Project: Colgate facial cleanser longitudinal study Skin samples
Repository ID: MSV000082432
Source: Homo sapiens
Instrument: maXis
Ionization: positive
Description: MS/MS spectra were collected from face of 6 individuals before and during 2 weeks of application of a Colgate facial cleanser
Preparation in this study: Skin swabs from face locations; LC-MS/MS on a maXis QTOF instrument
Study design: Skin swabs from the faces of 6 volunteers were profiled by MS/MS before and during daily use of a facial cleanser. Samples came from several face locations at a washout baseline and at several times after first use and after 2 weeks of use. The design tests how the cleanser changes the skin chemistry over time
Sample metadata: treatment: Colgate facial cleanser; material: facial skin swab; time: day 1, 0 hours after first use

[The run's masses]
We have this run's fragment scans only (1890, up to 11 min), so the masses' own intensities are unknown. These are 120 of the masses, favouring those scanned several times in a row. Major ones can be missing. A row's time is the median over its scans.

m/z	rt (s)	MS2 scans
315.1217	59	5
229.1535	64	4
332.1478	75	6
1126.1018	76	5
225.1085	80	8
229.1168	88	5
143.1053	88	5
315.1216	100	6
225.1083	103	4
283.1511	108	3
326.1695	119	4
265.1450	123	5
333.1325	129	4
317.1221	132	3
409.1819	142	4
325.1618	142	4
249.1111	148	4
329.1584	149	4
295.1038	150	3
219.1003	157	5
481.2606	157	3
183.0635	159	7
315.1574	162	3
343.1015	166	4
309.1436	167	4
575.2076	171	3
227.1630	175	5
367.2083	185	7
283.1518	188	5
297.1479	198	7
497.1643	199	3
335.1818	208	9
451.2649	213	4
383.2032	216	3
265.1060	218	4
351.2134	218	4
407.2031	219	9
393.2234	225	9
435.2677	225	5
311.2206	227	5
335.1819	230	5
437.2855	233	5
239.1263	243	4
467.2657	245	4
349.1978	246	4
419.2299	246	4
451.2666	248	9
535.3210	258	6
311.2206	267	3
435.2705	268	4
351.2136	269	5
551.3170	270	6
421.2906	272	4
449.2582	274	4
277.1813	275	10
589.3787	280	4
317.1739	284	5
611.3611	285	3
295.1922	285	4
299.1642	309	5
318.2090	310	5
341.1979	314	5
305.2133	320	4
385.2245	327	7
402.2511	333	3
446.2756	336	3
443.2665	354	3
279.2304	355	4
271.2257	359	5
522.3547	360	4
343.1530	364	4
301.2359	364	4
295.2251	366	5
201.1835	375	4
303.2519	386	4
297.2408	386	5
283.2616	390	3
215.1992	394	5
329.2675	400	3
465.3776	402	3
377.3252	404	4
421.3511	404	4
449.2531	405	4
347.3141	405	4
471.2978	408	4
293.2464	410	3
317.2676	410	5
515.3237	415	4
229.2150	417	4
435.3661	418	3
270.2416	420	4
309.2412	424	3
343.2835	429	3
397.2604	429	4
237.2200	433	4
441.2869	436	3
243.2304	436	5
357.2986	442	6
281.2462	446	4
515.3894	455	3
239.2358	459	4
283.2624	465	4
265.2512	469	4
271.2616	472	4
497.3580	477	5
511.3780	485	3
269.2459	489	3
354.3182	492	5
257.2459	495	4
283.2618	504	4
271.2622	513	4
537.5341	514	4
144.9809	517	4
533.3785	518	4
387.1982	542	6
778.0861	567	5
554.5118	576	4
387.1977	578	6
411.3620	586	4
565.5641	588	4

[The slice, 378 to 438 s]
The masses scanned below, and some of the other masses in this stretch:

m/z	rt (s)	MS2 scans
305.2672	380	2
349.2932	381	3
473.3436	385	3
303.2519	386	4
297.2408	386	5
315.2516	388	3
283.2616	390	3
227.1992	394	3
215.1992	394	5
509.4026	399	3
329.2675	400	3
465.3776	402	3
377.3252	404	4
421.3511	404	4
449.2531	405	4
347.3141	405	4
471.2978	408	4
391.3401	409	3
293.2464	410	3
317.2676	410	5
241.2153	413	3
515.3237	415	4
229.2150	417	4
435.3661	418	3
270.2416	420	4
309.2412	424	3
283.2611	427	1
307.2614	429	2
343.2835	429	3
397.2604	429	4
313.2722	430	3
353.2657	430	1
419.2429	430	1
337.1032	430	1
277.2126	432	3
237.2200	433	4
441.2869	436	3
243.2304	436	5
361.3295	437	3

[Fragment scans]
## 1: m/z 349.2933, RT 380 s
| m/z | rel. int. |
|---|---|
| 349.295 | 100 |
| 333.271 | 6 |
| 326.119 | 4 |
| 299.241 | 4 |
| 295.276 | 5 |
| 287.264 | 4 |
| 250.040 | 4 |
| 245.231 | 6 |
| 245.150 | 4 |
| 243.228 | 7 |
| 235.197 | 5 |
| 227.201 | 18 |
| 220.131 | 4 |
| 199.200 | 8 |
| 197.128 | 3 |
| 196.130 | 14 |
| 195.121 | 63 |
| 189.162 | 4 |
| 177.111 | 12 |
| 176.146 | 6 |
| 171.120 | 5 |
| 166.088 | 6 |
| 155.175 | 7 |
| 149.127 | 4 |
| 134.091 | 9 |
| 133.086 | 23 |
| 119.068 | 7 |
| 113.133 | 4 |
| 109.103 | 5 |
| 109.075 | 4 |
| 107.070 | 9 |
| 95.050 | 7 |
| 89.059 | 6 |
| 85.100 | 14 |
Likely formula C19H40O5 ([M+H]+, ion C19H41O5+). Confidence 0.92. Likely class: Organooxygen compounds.
Fragment ions:
m/z 85.100 C6H13+
m/z 95.050 C6H7O+
m/z 107.070 C4H11O3+
m/z 113.133 C8H17+
m/z 189.162 C14H21+
m/z 195.121 C8H19O5+
m/z 349.295 C19H41O5+ precursor
Possible structures for C19H40O5 [M+H]+ (probability):
2-[2-[2-(2-undecoxyethoxy)ethoxy]ethoxy]ethanol, CCCCCCCCCCCOCCOCCOCCOCCO 37%
2-[2-[2-[2-(3-methyldecoxy)ethoxy]ethoxy]ethoxy]ethanol, CCCCCCCC(C)CCOCCOCCOCCOCCO 7%
2-[2-[2-[2-(2-methyldecoxy)ethoxy]ethoxy]ethoxy]ethanol, CCCCCCCCC(C)COCCOCCOCCOCCO 6%
2-[2-[2-[2-(7-methyldecoxy)ethoxy]ethoxy]ethoxy]ethanol, CCCC(C)CCCCCCOCCOCCOCCOCCO 4%
2-[2-[2-[2-(2-ethylnonoxy)ethoxy]ethoxy]ethoxy]ethanol, CCCCCCCC(CC)COCCOCCOCCOCCO 3%
none of these 43%

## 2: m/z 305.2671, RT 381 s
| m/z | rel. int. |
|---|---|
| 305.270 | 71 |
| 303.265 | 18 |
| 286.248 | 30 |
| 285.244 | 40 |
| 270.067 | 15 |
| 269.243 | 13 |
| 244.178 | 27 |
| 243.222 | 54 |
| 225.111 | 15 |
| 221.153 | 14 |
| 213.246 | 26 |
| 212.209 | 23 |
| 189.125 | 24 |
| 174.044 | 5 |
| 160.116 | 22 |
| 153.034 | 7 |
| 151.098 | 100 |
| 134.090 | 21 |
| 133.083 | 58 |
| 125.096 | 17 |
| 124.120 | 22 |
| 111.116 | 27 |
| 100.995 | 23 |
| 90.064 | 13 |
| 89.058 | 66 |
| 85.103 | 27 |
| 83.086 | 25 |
Likely formula C17H36O4 ([M+H]+, ion C17H37O4+). Much of the strong signal is not assigned to this ion.

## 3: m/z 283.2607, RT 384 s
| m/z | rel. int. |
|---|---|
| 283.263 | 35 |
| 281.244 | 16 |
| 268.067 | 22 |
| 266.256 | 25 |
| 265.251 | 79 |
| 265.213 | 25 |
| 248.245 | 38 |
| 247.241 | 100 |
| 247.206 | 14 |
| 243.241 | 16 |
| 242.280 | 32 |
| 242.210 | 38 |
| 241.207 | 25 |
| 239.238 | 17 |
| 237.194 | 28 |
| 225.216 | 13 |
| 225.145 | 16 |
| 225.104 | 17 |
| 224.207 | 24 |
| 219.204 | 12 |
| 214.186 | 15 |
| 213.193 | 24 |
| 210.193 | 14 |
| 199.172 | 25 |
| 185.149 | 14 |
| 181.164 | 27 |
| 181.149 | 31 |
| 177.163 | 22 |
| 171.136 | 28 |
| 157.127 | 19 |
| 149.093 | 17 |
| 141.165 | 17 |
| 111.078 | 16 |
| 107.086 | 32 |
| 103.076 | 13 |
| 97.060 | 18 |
Best ion formula, uncertain: C18H35O2+. Much of the strong signal is not assigned to this ion.

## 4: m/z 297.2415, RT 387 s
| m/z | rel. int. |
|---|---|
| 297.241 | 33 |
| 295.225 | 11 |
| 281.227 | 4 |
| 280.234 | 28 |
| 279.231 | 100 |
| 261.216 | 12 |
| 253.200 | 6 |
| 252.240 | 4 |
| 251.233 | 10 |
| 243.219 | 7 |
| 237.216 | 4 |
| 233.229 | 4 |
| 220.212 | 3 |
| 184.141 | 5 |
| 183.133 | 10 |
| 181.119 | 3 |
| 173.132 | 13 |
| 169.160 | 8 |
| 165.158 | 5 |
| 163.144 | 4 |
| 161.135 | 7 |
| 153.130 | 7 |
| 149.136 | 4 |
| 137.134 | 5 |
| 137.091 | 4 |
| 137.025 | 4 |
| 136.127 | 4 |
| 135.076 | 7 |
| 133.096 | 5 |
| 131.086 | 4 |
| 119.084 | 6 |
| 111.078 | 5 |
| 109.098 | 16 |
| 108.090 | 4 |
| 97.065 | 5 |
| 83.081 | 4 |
The ion is C18H33O3+. Confidence 1.00.
Fragment ions:
m/z 97.065 C6H9O+
m/z 119.084 C9H11+
m/z 279.231 C18H31O2+ loss of H2O
m/z 297.241 C18H33O3+ precursor

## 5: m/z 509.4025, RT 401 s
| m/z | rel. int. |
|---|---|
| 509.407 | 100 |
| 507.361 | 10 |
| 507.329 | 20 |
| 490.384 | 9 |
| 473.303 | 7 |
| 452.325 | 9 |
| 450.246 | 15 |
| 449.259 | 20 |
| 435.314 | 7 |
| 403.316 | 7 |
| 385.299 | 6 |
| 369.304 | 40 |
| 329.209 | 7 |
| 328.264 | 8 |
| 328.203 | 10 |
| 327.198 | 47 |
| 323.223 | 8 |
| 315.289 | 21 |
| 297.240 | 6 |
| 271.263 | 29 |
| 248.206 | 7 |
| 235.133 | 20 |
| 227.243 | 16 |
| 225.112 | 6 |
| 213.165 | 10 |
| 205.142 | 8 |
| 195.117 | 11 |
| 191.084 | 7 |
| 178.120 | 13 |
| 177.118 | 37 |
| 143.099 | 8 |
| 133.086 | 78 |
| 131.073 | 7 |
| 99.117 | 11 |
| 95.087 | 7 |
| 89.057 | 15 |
Best ion formula, uncertain: C27H57O8+. This scan alone may not settle the call. Confidence 0.85.
Fragment ions:
m/z 99.117 C7H15+
m/z 195.117 C15H15+
m/z 205.142 C10H21O4+
m/z 213.165 C16H21+
m/z 225.112 C12H17O4+
m/z 235.133 C14H19O3+
m/z 271.263 C17H35O2+
m/z 315.289 C19H39O3+
m/z 327.198 C14H31O8+
m/z 509.407 C27H57O8+ precursor
Possible structures for C27H56O8 [M+H]+ (probability):
CCCCCCCOCCOCCOCCOCCOCCOCCOCCOCCCCCC 10%
CCCCCCCCC(CCCC)OCCOCCOCCOCCOCCOCCOCCO 6%
CCCCCCCCOCCOCCOCCOCCOCCOCCOCCOCCCCC 6%
CCCCCCCCCCCCC(COCCOCCOCCOCCOCCOCCO)OC 6%
CCCCCCCC(CCCCC)OCCOCCOCCOCCOCCOCCOCCO 6%
none of these 66%

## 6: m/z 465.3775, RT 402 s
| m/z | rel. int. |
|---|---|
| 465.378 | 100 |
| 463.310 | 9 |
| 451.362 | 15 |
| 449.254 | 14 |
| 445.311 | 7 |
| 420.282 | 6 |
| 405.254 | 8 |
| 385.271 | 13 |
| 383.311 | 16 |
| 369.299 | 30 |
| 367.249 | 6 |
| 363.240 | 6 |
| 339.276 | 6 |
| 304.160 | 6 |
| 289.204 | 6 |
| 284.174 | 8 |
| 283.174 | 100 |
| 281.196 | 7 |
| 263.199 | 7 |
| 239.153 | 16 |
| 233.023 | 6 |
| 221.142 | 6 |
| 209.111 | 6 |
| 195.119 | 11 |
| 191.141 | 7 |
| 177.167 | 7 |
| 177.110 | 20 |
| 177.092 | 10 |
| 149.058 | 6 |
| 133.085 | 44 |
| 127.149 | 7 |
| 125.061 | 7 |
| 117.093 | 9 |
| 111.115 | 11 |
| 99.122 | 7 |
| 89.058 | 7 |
Best ion formula, uncertain: C25H53O7+. Confidence 0.87. Likely class: Organooxygen compounds.
Fragment ions:
m/z 127.149 C9H19+
m/z 149.058 C9H9O2+
m/z 177.092 C11H13O2+
m/z 191.141 C13H19O+
m/z 281.196 C13H29O6+
m/z 283.174 C12H27O7+
m/z 369.299 C22H41O4+
m/z 451.362 C24H51O7+ loss of CH2
m/z 465.378 C25H53O7+ precursor
Possible structures for C25H52O7 [M+H]+ (probability):
CCCCCCCCC(CCCC)OCCOCCOCCOCCOCCOCCO 14%
CCCCCCCCCCCCCOCCOCCOCCOCCOCCOCCO 11%
CCCCCCCC(CCCCC)OCCOCCOCCOCCOCCOCCO 10%
CCCCCCCOCCOCCOCCOCCOCCOCCOCCCCCC 8%
CCCCCCCCOCCOCCOCCOCCOCCOCCOCCCCC 7%
none of these 50%

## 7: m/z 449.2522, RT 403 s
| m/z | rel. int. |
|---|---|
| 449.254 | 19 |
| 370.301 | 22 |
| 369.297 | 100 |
The ion is C20H42NaO7S+. Confidence 0.99. Likely class: Organic sulfuric acids and derivatives. May be an in-source fragment.
Fragment ions:
m/z 369.297 C20H42NaO4+ loss of SO3
m/z 449.254 C20H42NaO7S+ precursor

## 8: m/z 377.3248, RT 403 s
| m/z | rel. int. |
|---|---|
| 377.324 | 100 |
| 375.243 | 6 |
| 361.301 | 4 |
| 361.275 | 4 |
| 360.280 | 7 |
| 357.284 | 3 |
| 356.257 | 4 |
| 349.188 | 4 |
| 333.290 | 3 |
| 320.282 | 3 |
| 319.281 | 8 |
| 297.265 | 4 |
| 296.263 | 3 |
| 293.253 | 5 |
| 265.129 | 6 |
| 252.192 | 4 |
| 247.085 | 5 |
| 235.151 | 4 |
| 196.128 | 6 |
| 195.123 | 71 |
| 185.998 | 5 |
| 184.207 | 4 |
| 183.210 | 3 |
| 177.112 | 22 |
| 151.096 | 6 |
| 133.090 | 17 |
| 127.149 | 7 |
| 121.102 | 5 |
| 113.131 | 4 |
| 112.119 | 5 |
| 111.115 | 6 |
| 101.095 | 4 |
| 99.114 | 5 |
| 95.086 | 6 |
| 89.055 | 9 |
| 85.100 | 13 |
Likely formula C21H44O5 ([M+H]+, ion C21H45O5+). Confidence 0.93.
Fragment ions:
m/z 85.100 C6H13+
m/z 95.086 C7H11+
m/z 101.095 C6H13O+
m/z 127.149 C9H19+
m/z 151.096 C6H15O4+
m/z 195.123 C8H19O5+
m/z 319.281 C18H39O4+ loss of C3H6O
m/z 377.324 C21H45O5+ precursor
Possible structures for C21H44O5 [M+H]+ (probability):
2-[2-[2-(2-tridecoxyethoxy)ethoxy]ethoxy]ethanol, CCCCCCCCCCCCCOCCOCCOCCOCCO 37%
2-[2-[2-(2-tridecan-5-yloxyethoxy)ethoxy]ethoxy]ethanol, CCCCCCCCC(CCCC)OCCOCCOCCOCCO 7%
1-[2-[2-[2-(2-pentoxyethoxy)ethoxy]ethoxy]ethoxy]octane, CCCCCCCCOCCOCCOCCOCCOCCCCC 7%
2-[2-[2-(2-tridecan-6-yloxyethoxy)ethoxy]ethoxy]ethanol, CCCCCCCC(CCCCC)OCCOCCOCCOCCO 5%
1-[2-[2-[2-(2-hexoxyethoxy)ethoxy]ethoxy]ethoxy]heptane, CCCCCCCOCCOCCOCCOCCOCCCCCC 5%
none of these 39%

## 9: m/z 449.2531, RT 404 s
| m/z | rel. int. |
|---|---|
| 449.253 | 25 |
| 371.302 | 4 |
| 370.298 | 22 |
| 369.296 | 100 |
The ion is C20H42NaO7S+. May be an in-source fragment. Confidence 0.99.
Fragment ions:
m/z 369.296 C20H42NaO4+ loss of SO3
m/z 449.253 C20H42NaO7S+ precursor

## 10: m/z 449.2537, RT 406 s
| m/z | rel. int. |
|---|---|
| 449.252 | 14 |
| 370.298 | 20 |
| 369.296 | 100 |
The ion is C20H42NaO7S+. May be an in-source fragment. Confidence 0.99.
Fragment ions:
m/z 369.296 C20H42NaO4+ loss of SO3
m/z 449.252 C20H42NaO7S+ precursor

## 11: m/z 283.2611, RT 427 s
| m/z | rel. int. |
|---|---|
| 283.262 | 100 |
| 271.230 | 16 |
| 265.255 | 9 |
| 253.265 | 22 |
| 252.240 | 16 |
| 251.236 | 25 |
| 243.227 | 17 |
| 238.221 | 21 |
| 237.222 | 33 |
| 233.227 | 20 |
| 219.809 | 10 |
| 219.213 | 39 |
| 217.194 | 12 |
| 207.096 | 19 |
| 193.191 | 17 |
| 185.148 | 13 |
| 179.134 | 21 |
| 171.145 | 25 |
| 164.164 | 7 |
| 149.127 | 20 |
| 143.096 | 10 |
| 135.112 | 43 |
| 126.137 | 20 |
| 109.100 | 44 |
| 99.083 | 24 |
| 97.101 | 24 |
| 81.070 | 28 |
Best ion formula, uncertain: C18H35O2+.

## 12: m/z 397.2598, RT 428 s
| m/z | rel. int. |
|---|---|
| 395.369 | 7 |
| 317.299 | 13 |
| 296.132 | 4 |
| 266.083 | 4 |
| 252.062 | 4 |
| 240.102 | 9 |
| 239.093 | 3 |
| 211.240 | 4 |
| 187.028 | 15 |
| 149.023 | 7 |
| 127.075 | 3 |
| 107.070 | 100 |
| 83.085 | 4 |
Tentatively 2-(2-pentadecoxyethoxy)ethyl hydrogen sulfate, CCCCCCCCCCCCCCCOCCOCCOS(=O)(=O)O or a related isomer (C19H40O6S, [M+H]+). Confidence 0.56.
Fragment ions:
m/z 107.070 C4H11O3+
m/z 187.028 C4H11O6S+

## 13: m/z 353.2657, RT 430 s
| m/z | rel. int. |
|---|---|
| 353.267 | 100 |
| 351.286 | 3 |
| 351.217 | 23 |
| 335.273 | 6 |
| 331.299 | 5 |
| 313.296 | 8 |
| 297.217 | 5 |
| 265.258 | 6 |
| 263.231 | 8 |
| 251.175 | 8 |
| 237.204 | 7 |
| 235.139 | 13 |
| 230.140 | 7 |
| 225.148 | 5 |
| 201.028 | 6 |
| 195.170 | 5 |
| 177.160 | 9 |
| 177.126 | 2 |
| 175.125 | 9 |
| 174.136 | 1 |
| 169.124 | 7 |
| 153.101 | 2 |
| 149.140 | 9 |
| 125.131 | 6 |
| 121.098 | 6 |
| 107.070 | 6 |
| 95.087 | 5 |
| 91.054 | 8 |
The ion is C19H38NaO4+. Another ion of the same compound would help confirm this.

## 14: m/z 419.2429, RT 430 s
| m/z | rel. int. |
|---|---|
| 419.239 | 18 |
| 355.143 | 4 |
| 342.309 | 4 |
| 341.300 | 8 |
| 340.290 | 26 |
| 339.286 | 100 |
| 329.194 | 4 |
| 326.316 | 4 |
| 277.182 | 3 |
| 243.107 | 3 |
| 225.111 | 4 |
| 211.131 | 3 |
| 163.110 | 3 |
Elutes with scan 12, and the two masses fit one molecule, C19H40O6S, as [M+H]+ there and [M+Na]+ here. That would make the ion C19H40NaO6S+.
Fragment ions:
m/z 339.286 C19H40NaO3+ loss of SO3
m/z 419.239 C19H40NaO6S+ precursor
Possible structures for C19H40O6S [M+Na]+ (probability):
2-(2-pentadecoxyethoxy)ethyl hydrogen sulfate, CCCCCCCCCCCCCCCOCCOCCOS(=O)(=O)O 19%
1,3-bis(2-ethylhexoxy)propan-2-yl hydrogen sulfate, CCCCC(CC)COCC(COCC(CC)CCCC)OS(=O)(=O)O 7%
[(2R)-3-hexadecoxy-2-hydroxypropyl] hydrogen sulfate, CCCCCCCCCCCCCCCCOCC(O)COS(=O)(=O)O 6%
1,3-bis(6-methylheptoxy)propan-2-yl hydrogen sulfate, CC(C)CCCCCOCC(COCCCCCC(C)C)OS(=O)(=O)O 5%
none of these 63%

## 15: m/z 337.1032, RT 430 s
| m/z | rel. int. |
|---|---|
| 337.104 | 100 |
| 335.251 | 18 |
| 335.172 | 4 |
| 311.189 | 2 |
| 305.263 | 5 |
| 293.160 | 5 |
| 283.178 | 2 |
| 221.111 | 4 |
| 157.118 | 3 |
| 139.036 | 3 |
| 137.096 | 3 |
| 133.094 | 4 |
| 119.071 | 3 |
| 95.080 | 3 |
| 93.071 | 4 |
The ion is C18H18NaO5+. Another ion of the same compound would help confirm this.

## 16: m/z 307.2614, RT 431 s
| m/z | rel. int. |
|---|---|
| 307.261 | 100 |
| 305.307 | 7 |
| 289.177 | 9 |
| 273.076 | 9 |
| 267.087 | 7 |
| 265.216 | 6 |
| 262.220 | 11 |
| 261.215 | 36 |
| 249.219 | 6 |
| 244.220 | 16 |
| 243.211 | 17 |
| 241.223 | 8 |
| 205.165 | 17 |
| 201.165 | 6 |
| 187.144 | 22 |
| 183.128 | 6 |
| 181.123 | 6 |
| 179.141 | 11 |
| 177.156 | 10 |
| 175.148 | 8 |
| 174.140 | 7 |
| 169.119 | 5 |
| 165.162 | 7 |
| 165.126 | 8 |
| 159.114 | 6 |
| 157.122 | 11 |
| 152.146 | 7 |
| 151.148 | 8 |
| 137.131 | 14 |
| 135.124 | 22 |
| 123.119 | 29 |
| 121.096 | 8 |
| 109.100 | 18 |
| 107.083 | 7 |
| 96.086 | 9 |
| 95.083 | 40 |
The ion is C20H35O2+.

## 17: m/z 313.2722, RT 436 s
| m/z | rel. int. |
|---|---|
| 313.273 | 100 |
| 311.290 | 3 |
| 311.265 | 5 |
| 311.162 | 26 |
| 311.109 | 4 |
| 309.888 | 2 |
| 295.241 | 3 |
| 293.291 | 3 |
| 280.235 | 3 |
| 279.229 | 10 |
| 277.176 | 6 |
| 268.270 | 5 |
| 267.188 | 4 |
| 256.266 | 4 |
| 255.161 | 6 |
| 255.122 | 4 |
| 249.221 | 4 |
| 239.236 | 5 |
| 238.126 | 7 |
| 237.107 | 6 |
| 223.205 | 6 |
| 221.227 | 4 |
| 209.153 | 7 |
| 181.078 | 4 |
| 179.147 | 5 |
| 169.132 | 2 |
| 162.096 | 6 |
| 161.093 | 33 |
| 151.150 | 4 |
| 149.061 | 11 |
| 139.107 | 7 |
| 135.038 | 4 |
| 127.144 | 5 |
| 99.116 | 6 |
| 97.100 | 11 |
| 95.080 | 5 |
Best ion formula, uncertain: C19H37O3+. This scan alone may not settle the call.

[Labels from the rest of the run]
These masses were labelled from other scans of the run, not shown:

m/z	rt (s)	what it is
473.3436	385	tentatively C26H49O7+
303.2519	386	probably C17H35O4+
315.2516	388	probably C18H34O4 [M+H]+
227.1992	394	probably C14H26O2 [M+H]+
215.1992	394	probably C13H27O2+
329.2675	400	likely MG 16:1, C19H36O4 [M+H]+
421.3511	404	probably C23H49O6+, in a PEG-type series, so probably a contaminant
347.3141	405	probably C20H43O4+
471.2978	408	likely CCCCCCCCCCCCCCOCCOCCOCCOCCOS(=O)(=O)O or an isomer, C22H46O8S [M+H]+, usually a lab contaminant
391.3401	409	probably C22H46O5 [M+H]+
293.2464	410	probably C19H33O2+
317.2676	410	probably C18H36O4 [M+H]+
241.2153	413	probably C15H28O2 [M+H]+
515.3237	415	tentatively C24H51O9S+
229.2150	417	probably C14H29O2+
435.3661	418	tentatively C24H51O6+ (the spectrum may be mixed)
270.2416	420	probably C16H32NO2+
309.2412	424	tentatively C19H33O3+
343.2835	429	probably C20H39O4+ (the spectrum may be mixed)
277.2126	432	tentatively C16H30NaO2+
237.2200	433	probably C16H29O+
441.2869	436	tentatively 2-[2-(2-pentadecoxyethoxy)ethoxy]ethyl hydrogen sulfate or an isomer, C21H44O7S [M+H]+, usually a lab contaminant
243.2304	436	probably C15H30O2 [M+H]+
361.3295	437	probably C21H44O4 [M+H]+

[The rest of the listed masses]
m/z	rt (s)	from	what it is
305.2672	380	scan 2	probably C17H36O4 [M+H]+ (the spectrum may be mixed)
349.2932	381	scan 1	probably C19H40O5 [M+H]+
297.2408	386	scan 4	C18H33O3+
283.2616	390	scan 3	tentatively C18H35O2+ (the spectrum may be mixed)
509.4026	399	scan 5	tentatively C27H57O8+, in a PEG-type series, so probably a contaminant
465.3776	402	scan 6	tentatively C25H53O7+, in a PEG-type series, so probably a contaminant
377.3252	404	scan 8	probably C21H44O5 [M+H]+, in a PEG-type series, so probably a contaminant
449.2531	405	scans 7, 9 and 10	C20H42NaO7S+
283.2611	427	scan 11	tentatively C18H35O2+
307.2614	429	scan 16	probably C20H35O2+
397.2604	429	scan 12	tentatively 2-(2-pentadecoxyethoxy)ethyl hydrogen sulfate or an isomer, C19H40O6S [M+H]+, usually a lab contaminant
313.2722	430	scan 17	tentatively C19H37O3+
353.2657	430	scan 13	probably C19H38NaO4+
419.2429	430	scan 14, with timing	probably [M+Na]+ of the molecule that gives 397.2604 (C19H40O6S), usually a lab contaminant
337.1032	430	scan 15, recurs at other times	probably C18H18NaO5+ (perhaps background, or a peak's tail)

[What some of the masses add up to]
- At 429 s, 2 masses probably come from one molecule, tentatively 2-(2-pentadecoxyethoxy)ethyl hydrogen sulfate or an isomer (C19H40O6S), usually a lab contaminant: 397.2604 [M+H]+ and 419.2429 [M+Na]+.